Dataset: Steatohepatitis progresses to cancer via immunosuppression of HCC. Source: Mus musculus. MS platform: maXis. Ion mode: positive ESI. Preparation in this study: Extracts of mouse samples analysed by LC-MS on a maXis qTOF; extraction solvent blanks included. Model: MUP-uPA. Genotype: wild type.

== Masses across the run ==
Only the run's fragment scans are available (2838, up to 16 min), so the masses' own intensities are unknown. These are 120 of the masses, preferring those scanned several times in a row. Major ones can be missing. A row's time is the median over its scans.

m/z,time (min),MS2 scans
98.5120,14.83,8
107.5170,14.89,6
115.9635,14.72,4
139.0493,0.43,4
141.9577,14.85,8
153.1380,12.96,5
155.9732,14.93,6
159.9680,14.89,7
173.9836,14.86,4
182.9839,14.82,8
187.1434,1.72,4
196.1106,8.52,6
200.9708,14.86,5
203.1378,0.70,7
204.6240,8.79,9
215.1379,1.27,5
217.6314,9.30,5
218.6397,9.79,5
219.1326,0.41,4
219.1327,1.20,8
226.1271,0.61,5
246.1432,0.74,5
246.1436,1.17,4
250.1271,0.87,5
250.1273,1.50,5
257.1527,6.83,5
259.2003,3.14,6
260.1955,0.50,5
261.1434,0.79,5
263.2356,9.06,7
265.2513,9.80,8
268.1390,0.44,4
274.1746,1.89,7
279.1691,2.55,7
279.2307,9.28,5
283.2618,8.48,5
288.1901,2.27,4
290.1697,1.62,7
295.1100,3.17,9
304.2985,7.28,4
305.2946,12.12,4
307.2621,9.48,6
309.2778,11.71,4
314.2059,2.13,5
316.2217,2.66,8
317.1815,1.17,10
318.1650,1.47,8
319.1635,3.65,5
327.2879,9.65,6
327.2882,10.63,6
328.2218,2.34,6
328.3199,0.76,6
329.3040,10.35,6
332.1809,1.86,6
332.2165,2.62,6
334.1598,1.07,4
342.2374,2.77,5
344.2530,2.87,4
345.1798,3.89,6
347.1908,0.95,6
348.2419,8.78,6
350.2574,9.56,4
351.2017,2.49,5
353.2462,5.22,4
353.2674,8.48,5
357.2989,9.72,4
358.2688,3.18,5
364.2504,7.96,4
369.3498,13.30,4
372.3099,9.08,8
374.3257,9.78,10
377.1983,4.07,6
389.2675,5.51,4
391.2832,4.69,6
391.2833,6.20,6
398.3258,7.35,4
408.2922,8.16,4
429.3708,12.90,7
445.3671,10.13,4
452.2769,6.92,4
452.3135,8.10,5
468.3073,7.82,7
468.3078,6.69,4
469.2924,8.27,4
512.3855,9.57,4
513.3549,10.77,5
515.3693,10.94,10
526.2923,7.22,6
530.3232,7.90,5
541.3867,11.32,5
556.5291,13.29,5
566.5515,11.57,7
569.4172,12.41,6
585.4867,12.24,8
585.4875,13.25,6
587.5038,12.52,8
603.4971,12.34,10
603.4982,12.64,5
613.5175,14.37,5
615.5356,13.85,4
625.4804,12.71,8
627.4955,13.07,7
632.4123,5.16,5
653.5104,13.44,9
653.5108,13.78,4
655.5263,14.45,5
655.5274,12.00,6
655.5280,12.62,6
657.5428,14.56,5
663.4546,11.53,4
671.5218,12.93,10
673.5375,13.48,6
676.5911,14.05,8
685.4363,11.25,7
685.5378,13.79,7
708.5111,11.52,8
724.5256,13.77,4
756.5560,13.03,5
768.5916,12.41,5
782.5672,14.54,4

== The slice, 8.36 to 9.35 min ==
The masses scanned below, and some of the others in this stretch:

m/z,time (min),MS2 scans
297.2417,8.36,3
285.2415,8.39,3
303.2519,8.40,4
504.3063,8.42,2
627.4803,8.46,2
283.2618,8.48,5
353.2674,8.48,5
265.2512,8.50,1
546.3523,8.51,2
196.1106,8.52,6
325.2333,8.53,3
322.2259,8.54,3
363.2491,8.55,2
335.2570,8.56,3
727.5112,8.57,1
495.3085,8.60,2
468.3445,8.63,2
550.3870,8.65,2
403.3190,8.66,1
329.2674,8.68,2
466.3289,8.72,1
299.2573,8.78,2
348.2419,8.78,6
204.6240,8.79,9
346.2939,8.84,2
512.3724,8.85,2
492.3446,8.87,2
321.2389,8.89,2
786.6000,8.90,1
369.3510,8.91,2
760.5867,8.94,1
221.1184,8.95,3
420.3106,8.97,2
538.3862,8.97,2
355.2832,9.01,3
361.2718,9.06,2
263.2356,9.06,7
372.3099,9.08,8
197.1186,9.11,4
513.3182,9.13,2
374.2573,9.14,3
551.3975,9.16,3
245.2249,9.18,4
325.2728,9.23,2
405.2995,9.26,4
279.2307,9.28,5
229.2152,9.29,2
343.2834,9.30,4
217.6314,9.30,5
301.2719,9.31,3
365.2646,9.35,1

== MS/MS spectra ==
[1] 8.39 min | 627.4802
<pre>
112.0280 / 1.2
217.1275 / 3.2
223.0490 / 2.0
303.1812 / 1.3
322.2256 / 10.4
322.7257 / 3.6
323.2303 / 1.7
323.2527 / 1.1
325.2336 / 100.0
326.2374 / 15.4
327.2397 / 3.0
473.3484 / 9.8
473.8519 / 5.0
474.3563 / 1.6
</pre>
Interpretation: Composition C34H68NaO8+; not identified further. Likely class: Glycerolipids.
Assigned peaks:
473.3484 C26H49O7+

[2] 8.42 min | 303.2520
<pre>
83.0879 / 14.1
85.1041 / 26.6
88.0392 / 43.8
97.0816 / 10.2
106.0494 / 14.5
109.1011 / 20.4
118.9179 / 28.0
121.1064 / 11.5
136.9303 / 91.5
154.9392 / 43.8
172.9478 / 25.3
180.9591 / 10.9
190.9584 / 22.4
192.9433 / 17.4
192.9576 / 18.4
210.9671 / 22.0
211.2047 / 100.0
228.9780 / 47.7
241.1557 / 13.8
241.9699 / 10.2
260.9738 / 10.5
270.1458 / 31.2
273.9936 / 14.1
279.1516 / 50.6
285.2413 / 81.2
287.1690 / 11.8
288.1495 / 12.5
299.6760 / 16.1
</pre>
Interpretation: Tentatively the lipid MG 14:0 (C17H34O4, [M+H]+). Some main peaks are unassigned, so the spectrum may be mixed.

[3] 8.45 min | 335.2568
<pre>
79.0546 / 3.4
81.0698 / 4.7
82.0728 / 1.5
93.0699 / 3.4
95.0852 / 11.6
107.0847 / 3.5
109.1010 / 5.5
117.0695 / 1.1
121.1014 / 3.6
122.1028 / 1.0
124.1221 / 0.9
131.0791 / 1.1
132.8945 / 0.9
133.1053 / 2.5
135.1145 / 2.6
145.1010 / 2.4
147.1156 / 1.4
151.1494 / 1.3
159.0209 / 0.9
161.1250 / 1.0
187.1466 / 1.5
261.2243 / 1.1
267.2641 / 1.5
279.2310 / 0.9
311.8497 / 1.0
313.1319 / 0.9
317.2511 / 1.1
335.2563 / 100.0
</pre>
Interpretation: Composition C21H35O3+; not identified further.
Assigned peaks:
335.2563 C21H35O3+ precursor
279.2310 C18H31O2+ loss of C3H4O
187.1466 C14H19+
147.1156 C11H15+
145.1010 C11H13+
121.1014 C9H13+
117.0695 C9H9+
109.1010 C8H13+
107.0847 C8H11+
95.0852 C7H11+
93.0699 C7H9+
81.0698 C6H9+
79.0546 C6H7+
Candidates for C21H34O3 [M+H]+, with the chance of each:
11-Keto-pregnanediol, CC(O)C1CCC2C3CCC4CC(O)CCC4(C)C3C(=O)CC12C: 9%
COC(=O)C1(C)CCCC2(C)C3CCC4(C)CC3(CCC12)CC4O: 5%
not listed: 86%

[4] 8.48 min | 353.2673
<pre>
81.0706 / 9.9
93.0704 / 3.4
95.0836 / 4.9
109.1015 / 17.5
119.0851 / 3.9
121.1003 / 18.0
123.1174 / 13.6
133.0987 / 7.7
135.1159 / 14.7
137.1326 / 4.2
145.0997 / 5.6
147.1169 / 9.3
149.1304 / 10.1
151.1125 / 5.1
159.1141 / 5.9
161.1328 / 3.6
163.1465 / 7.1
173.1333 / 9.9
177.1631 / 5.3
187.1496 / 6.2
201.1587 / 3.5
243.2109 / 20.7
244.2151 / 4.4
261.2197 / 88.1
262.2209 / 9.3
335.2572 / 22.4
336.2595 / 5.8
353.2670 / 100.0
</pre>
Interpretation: Tentatively the lipid MG 18:3 (C21H36O4, [M+H]+).
Assigned peaks:
353.2670 C21H37O4+ precursor
335.2572 C21H35O3+ loss of H2O
261.2197 C18H29O+ loss of C3H8O3
243.2109 C18H27+
177.1631 C13H21+
173.1333 C13H17+
163.1465 C12H19+
161.1328 C12H17+
151.1125 C10H15O+
149.1304 C11H17+
147.1169 C11H15+
145.0997 C11H13+
137.1326 C10H17+
135.1159 C10H15+
123.1174 C9H15+
121.1003 C9H13+
119.0851 C9H11+
109.1015 C8H13+
95.0836 C7H11+
81.0706 C6H9+

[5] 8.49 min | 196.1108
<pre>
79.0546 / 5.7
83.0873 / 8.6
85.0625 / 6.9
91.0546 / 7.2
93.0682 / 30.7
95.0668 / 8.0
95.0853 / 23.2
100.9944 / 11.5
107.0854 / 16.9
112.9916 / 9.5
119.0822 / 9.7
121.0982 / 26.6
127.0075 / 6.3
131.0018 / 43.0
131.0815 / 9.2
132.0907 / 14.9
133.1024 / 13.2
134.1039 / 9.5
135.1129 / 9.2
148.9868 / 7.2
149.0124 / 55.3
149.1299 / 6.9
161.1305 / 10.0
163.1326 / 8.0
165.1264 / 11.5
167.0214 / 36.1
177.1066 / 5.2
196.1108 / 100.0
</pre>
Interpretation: Fragments with one fitting formula: 107.0854 C8H11+, 95.0853 C7H11+, 91.0546 C7H7+, 79.0546 C6H7+.

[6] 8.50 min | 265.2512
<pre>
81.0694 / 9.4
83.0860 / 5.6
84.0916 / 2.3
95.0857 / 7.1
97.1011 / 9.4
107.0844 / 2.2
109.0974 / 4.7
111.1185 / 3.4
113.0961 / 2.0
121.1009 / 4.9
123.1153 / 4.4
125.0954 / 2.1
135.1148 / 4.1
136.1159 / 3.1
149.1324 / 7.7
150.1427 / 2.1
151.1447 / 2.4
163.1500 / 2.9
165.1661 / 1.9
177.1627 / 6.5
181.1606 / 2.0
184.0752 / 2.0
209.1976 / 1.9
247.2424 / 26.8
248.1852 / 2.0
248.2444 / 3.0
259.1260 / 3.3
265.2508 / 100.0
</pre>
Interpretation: Composition C18H33O+; not identified further.
Assigned peaks:
265.2508 C18H33O+ precursor
247.2424 C18H31+ loss of H2O
177.1627 C13H21+ loss of C5H12O
149.1324 C11H17+
135.1148 C10H15+
125.0954 C8H13O+
123.1153 C9H15+
121.1009 C9H13+
113.0961 C7H13O+
107.0844 C8H11+
97.1011 C7H13+
95.0857 C7H11+
83.0860 C6H11+
81.0694 C6H9+

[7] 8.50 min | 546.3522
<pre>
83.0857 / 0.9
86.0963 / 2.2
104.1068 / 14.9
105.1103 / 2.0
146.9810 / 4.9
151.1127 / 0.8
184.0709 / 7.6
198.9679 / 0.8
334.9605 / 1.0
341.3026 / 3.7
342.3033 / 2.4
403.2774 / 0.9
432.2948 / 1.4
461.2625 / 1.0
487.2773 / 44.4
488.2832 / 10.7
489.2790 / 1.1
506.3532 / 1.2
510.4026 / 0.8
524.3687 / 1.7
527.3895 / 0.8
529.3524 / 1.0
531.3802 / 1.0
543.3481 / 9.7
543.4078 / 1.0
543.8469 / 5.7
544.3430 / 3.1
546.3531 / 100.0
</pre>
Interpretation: Level 3: C26H54NO7P | [M+Na]+ | LPC 18:0 or isomer.
Assigned peaks:
546.3531 C26H54NNaO7P+ precursor
487.2773 C23H45NaO7P+ loss of C3H9N
341.3026 C21H41O3+
146.9810 C2H5NaO4P+
104.1068 C5H14NO+
86.0963 C5H12N+
83.0857 C6H11+

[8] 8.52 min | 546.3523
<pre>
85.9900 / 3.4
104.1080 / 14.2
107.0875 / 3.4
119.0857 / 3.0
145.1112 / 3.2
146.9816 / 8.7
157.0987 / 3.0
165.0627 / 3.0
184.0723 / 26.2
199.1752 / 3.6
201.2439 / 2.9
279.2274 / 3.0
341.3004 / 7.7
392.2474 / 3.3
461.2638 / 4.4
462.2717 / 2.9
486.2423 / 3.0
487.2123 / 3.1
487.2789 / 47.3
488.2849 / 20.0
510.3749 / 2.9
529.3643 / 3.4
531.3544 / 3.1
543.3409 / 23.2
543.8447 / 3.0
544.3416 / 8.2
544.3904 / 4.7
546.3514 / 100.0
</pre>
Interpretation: Tentatively the lipid LPC 18:0 (C26H54NO7P, [M+Na]+).
Assigned peaks:
546.3514 C26H54NNaO7P+ precursor
487.2789 C23H45NaO7P+ loss of C3H9N
461.2638 C21H43NaO7P+ loss of C5H11N
341.3004 C21H41O3+
279.2274 C16H32NaO2+
146.9816 C2H5NaO4P+
119.0857 C9H11+
104.1080 C5H14NO+

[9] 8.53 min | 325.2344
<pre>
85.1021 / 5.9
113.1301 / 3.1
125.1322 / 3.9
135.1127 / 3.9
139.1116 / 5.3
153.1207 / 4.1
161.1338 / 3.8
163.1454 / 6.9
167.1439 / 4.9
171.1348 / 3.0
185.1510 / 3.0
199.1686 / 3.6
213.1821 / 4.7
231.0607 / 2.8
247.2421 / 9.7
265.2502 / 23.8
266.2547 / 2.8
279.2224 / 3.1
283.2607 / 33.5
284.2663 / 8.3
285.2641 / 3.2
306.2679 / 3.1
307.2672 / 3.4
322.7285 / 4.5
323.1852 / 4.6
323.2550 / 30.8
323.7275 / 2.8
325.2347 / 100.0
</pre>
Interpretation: Tentative composition C17H34NaO4+. Another ion of the same compound would help confirm this.

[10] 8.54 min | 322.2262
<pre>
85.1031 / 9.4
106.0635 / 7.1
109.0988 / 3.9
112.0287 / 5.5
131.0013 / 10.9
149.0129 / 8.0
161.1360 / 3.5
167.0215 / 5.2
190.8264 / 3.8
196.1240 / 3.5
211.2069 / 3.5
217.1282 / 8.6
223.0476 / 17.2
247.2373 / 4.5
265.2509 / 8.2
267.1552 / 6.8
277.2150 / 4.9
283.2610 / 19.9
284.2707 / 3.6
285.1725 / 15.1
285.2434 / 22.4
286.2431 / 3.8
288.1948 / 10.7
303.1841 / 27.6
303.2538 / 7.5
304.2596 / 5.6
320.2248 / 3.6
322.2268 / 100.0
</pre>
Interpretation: Unknown.

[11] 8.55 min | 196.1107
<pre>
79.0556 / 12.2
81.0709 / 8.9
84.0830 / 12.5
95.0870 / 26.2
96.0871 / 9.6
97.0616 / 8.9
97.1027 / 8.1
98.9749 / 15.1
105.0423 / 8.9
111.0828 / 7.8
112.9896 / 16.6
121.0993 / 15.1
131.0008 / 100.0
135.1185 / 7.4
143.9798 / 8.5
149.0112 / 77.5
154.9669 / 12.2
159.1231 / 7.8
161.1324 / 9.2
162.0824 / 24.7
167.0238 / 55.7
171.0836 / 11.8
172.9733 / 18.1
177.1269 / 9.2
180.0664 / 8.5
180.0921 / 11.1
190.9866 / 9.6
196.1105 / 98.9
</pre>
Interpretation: Fragments with one fitting formula: 81.0709 C6H9+.

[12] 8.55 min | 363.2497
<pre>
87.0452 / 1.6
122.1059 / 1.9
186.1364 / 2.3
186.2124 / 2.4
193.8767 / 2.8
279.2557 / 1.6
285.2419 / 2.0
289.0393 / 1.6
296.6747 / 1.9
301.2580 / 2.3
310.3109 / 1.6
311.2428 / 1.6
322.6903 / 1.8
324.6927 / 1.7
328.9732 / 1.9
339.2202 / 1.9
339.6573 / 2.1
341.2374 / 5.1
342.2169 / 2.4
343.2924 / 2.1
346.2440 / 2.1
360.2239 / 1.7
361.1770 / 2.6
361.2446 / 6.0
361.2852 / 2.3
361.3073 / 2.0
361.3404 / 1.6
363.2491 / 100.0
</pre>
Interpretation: Tentative composition C22H35O4+. A better scan would help confirm this.

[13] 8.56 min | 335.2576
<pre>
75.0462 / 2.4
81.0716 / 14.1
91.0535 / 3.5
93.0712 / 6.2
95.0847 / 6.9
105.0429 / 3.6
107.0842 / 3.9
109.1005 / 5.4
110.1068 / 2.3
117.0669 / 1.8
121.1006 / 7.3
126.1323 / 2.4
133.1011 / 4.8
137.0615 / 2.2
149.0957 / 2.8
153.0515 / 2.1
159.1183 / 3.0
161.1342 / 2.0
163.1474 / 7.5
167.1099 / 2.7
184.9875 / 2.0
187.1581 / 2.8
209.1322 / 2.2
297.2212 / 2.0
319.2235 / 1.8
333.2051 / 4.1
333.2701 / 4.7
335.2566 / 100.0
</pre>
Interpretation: Comes out with scan 4, and together they fit one molecule, C21H36O4, as [M+H]+ there and [M+H-H2O]+ here. So this ion is probably C21H35O3+.

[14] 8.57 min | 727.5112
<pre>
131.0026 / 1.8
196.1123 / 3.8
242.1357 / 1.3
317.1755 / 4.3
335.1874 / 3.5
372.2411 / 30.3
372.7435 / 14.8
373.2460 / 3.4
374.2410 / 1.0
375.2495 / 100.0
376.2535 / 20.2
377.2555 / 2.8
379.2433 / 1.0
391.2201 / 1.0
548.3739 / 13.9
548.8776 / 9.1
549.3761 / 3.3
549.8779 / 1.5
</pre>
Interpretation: Composition C42H72NaO8+; not identified further.
Assigned peaks:
317.1755 C19H25O4+

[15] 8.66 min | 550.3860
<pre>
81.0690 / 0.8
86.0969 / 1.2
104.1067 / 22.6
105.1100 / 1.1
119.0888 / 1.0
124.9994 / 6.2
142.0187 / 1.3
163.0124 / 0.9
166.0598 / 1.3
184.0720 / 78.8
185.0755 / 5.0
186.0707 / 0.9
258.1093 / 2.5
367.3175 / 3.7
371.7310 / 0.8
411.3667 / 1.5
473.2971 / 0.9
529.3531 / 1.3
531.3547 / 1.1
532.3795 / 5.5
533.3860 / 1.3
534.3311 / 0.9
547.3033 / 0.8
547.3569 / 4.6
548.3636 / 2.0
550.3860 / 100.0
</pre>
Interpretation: Lipid: LPC 20:1 (C28H56NO7P, [M+H]+).
Assigned peaks:
550.3860 C28H57NO7P+ precursor
367.3175 C23H43O3+
184.0720 C5H15NO4P+
124.9994 C2H6O4P+
104.1067 C5H14NO+

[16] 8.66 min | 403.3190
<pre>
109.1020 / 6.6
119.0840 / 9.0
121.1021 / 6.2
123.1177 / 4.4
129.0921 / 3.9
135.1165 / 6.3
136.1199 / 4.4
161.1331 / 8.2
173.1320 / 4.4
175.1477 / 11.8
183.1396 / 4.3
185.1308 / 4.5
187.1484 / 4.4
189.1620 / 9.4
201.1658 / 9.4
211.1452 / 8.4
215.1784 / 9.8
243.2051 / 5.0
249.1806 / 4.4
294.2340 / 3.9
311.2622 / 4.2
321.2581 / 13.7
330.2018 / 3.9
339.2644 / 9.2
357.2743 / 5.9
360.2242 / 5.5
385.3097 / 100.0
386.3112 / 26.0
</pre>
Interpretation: Composition C26H43O3+; not identified further.
Assigned peaks:
385.3097 C26H41O2+ loss of H2O
357.2743 C24H37O2+ loss of C2H6O
339.2644 C24H35O+
321.2581 C24H33+
215.1784 C16H23+
189.1620 C14H21+
187.1484 C14H19+
185.1308 C14H17+
175.1477 C13H19+
173.1320 C13H17+
161.1331 C12H17+
135.1165 C10H15+
123.1177 C9H15+
121.1021 C9H13+
119.0840 C9H11+
109.1020 C8H13+

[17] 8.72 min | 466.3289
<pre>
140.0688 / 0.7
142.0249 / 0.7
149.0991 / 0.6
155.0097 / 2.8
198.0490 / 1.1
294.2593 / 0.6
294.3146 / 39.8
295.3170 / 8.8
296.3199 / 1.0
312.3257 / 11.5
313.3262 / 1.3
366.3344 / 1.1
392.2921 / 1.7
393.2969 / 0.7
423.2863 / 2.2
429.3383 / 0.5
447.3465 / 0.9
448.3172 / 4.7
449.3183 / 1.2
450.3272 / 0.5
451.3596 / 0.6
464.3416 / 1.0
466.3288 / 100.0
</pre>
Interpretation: Likely formula C23H48NO6P ([M+H]+, ion C23H49NO6P+). Likely class: Glycerophospholipids.
Assigned peaks:
466.3288 C23H49NO6P+ precursor
448.3172 C23H47NO5P+ loss of H2O
423.2863 C21H44O6P+ loss of C2H5N
392.2921 C20H43NO4P+ loss of C3H6O2
312.3257 C20H42NO+
294.3146 C20H40N+
155.0097 C3H8O5P+
Candidates for C23H48NO6P [M+H]+, with the chance of each:
CCCCCCCCC=CCCCCCCCCNCCOP(=O)(O)OCC(O)CO (in silico): 9%
not listed: 91%

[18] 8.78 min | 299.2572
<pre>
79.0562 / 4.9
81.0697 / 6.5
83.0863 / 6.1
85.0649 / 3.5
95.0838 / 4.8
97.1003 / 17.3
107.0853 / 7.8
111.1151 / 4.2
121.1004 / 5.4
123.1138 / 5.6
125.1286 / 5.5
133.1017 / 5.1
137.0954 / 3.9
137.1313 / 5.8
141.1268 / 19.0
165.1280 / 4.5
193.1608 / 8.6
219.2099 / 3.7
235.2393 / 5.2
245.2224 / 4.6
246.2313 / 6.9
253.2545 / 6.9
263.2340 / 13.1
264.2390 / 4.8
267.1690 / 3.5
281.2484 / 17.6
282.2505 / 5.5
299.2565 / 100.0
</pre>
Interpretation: Composition C18H35O3+; not identified further.
Assigned peaks:
299.2565 C18H35O3+ precursor
281.2484 C18H33O2+ loss of H2O
263.2340 C18H31O+ loss of 2 H2O
235.2393 C17H31+ loss of CH2O2 + H2O
219.2099 C16H27+
141.1268 C9H17O+
137.1313 C10H17+
137.0954 C9H13O+
133.1017 C10H13+
121.1004 C9H13+
111.1151 C8H15+
107.0853 C8H11+
97.1003 C7H13+
95.0838 C7H11+
85.0649 C5H9O+
83.0863 C6H11+
81.0697 C6H9+

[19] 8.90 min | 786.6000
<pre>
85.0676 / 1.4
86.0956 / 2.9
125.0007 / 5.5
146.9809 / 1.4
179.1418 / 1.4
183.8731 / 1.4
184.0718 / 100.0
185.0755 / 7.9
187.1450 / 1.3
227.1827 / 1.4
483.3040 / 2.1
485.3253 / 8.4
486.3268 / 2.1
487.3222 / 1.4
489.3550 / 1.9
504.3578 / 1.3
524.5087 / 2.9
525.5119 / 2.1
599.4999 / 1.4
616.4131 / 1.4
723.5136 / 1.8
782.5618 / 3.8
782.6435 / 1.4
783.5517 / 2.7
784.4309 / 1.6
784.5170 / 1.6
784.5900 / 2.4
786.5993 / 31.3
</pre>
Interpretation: Lipid: PC 36:2 (C44H84NO8P, [M+H]+).
Assigned peaks:
786.5993 C44H85NO8P+ precursor
184.0718 C5H15NO4P+
125.0007 C2H6O4P+

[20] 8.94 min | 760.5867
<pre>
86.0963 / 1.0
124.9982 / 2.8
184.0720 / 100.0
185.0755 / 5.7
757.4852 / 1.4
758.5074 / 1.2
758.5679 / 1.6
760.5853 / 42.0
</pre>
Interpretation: Level 3: PC 34:1 | C42H82NO8P | [M+H]+.
Assigned peaks:
760.5853 C42H83NO8P+ precursor
184.0720 C5H15NO4P+

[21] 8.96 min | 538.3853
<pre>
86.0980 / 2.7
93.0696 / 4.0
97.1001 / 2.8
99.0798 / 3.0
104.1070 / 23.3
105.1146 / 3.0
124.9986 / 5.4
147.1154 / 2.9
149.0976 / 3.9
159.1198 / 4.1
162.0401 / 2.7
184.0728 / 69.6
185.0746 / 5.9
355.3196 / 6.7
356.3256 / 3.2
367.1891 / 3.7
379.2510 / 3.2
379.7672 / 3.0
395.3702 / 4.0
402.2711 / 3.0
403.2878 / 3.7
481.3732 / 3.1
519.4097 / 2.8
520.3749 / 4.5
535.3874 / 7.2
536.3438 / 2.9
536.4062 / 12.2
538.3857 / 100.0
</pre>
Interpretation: Level 3: LPC 19:0 | C27H56NO7P | [M+H]+. Branching and the place of the chain on the backbone are not determined.
Assigned peaks:
538.3857 C27H57NO7P+ precursor
520.3749 C27H55NO6P+ loss of H2O
367.1891 C16H32O7P+
355.3196 C22H43O3+
184.0728 C5H15NO4P+
147.1154 C11H15+
124.9986 C2H6O4P+
104.1070 C5H14NO+
99.0798 C6H11O+
93.0696 C7H9+

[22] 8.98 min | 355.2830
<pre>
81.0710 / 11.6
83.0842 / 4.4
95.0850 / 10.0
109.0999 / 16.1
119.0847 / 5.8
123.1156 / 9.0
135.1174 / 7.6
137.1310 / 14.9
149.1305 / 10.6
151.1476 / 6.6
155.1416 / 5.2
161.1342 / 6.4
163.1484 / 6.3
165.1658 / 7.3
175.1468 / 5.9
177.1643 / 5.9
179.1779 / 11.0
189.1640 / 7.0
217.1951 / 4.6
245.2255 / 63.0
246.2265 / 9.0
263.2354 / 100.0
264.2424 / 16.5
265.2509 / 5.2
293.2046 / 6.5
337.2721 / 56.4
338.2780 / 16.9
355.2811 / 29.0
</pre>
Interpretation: C21H38O4, seen as [M+H]+: MG 18:2.
Assigned peaks:
355.2811 C21H39O4+ precursor
337.2721 C21H37O3+ loss of H2O
265.2509 C18H33O+ loss of C3H6O3
263.2354 C18H31O+ loss of C3H8O3
245.2255 C18H29+
189.1640 C14H21+
179.1779 C13H23+
177.1643 C13H21+
175.1468 C13H19+
163.1484 C12H19+
155.1416 C10H19O+
151.1476 C11H19+
149.1305 C11H17+
137.1310 C10H17+
135.1174 C10H15+
123.1156 C9H15+
119.0847 C9H11+
109.0999 C8H13+
95.0850 C7H11+
83.0842 C6H11+
81.0710 C6H9+

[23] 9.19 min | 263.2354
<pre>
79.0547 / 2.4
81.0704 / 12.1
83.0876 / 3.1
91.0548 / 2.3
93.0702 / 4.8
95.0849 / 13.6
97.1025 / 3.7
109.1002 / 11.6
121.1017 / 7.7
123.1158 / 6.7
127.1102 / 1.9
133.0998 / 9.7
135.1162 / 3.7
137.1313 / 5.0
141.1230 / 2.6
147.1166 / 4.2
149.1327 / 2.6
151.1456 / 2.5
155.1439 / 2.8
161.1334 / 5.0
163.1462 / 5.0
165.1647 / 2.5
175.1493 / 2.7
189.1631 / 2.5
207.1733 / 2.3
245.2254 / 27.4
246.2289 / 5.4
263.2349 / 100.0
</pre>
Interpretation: Composition C18H31O+; not identified further. Likely class: Fatty Acyls.
Assigned peaks:
263.2349 C18H31O+ precursor
245.2254 C18H29+ loss of H2O
207.1733 C14H23O+ loss of C4H8
189.1631 C14H21+ loss of C4H10O
165.1647 C12H21+ loss of C6H10O
163.1462 C12H19+
161.1334 C12H17+
155.1439 C10H19O+
149.1327 C11H17+
147.1166 C11H15+
137.1313 C10H17+
135.1162 C10H15+
133.0998 C10H13+
127.1102 C8H15O+
123.1158 C9H15+
121.1017 C9H13+
109.1002 C8H13+
95.0849 C7H11+
93.0702 C7H9+
91.0548 C7H7+
81.0704 C6H9+
79.0547 C6H7+

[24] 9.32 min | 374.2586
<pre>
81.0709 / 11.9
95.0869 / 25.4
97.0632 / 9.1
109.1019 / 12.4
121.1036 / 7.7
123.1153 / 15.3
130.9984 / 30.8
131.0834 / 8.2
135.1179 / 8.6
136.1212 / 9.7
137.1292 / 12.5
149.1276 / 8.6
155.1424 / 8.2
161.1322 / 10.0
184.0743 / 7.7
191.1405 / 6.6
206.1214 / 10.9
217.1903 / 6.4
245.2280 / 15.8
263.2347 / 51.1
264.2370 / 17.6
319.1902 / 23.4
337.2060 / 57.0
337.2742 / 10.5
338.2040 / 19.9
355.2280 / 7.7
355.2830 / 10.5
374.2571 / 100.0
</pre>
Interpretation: Fragments with one fitting formula: 161.1322 C12H17+, 135.1179 C10H15+, 109.1019 C8H13+, 81.0709 C6H9+.

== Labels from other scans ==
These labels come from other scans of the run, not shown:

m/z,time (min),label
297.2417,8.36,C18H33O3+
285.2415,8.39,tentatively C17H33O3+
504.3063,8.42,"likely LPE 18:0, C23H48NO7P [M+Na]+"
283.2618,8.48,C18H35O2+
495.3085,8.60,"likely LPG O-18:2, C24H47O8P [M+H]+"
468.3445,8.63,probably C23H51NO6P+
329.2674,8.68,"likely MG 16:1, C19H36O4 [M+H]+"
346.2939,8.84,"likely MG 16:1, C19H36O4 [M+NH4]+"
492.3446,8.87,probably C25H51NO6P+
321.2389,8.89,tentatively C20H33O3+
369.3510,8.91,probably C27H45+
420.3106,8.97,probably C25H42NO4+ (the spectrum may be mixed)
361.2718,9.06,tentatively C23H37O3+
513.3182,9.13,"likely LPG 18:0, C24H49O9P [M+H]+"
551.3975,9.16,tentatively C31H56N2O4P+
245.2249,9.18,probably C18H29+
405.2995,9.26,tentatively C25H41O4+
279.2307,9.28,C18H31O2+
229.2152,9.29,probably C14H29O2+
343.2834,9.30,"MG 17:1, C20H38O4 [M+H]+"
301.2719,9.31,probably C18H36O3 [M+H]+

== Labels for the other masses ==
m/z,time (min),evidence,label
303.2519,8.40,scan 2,"tentatively MG 14:0, C17H34O4 [M+H]+ (the spectrum may be mixed)"
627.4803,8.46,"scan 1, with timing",probably [2M+Na]+ of the molecule that gives 303.2519 (tentatively MG 14:0)
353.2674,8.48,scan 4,"tentatively MG 18:3, C21H36O4 [M+H]+"
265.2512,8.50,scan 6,C18H33O+
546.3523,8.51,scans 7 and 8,"tentatively LPC 18:0 or an isomer, C26H54NO7P [M+Na]+"
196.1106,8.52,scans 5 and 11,no label
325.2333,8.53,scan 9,tentatively C17H34NaO4+
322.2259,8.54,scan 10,no label
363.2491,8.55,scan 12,tentatively C22H35O4+
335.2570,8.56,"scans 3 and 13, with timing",probably [M+H-H2O]+ of the molecule that gives 353.2674 (tentatively MG 18:3)
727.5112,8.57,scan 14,C42H72NaO8+
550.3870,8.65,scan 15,"LPC 20:1, C28H56NO7P [M+H]+"
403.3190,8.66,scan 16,C26H43O3+
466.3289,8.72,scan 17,probably C23H48NO6P [M+H]+
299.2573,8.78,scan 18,C18H35O3+
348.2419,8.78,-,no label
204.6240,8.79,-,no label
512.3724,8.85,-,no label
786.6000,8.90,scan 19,"PC 36:2, C44H84NO8P [M+H]+"
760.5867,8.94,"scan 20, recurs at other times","PC 34:1, C42H82NO8P [M+H]+ (perhaps background, or a peak's tail)"
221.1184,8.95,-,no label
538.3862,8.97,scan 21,"LPC 19:0, C27H56NO7P [M+H]+"
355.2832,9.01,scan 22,"putatively MG 18:2, C21H38O4 [M+H]+"
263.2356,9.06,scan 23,C18H31O+
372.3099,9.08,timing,probably [M+NH4]+ of the molecule that gives 355.2832 (putatively MG 18:2)
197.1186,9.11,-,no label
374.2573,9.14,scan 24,no label
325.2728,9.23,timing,probably [M+H-H2O]+ of the molecule that gives 343.2834 (MG 17:1)
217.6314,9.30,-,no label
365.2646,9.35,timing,probably [M+Na]+ of the molecule that gives 343.2834 (MG 17:1)

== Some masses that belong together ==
- At 8.40 min, 2 masses probably come from one molecule, tentatively MG 14:0 (C17H34O4): 303.2519 [M+H]+ and 627.4803 [2M+Na]+.
- At 8.48 min, 2 masses probably come from one molecule, tentatively MG 18:3 (C21H36O4): 353.2674 [M+H]+ and 335.2570 [M+H-H2O]+.
- At 9.01 min, 2 masses probably come from one molecule, putatively MG 18:2 (C21H38O4): 355.2832 [M+H]+ and 372.3099 [M+NH4]+.
- At 9.30 min, 3 masses probably come from one molecule, MG 17:1 (C20H38O4): 343.2834 [M+H]+, 365.2646 [M+Na]+ and 325.2728 [M+H-H2O]+.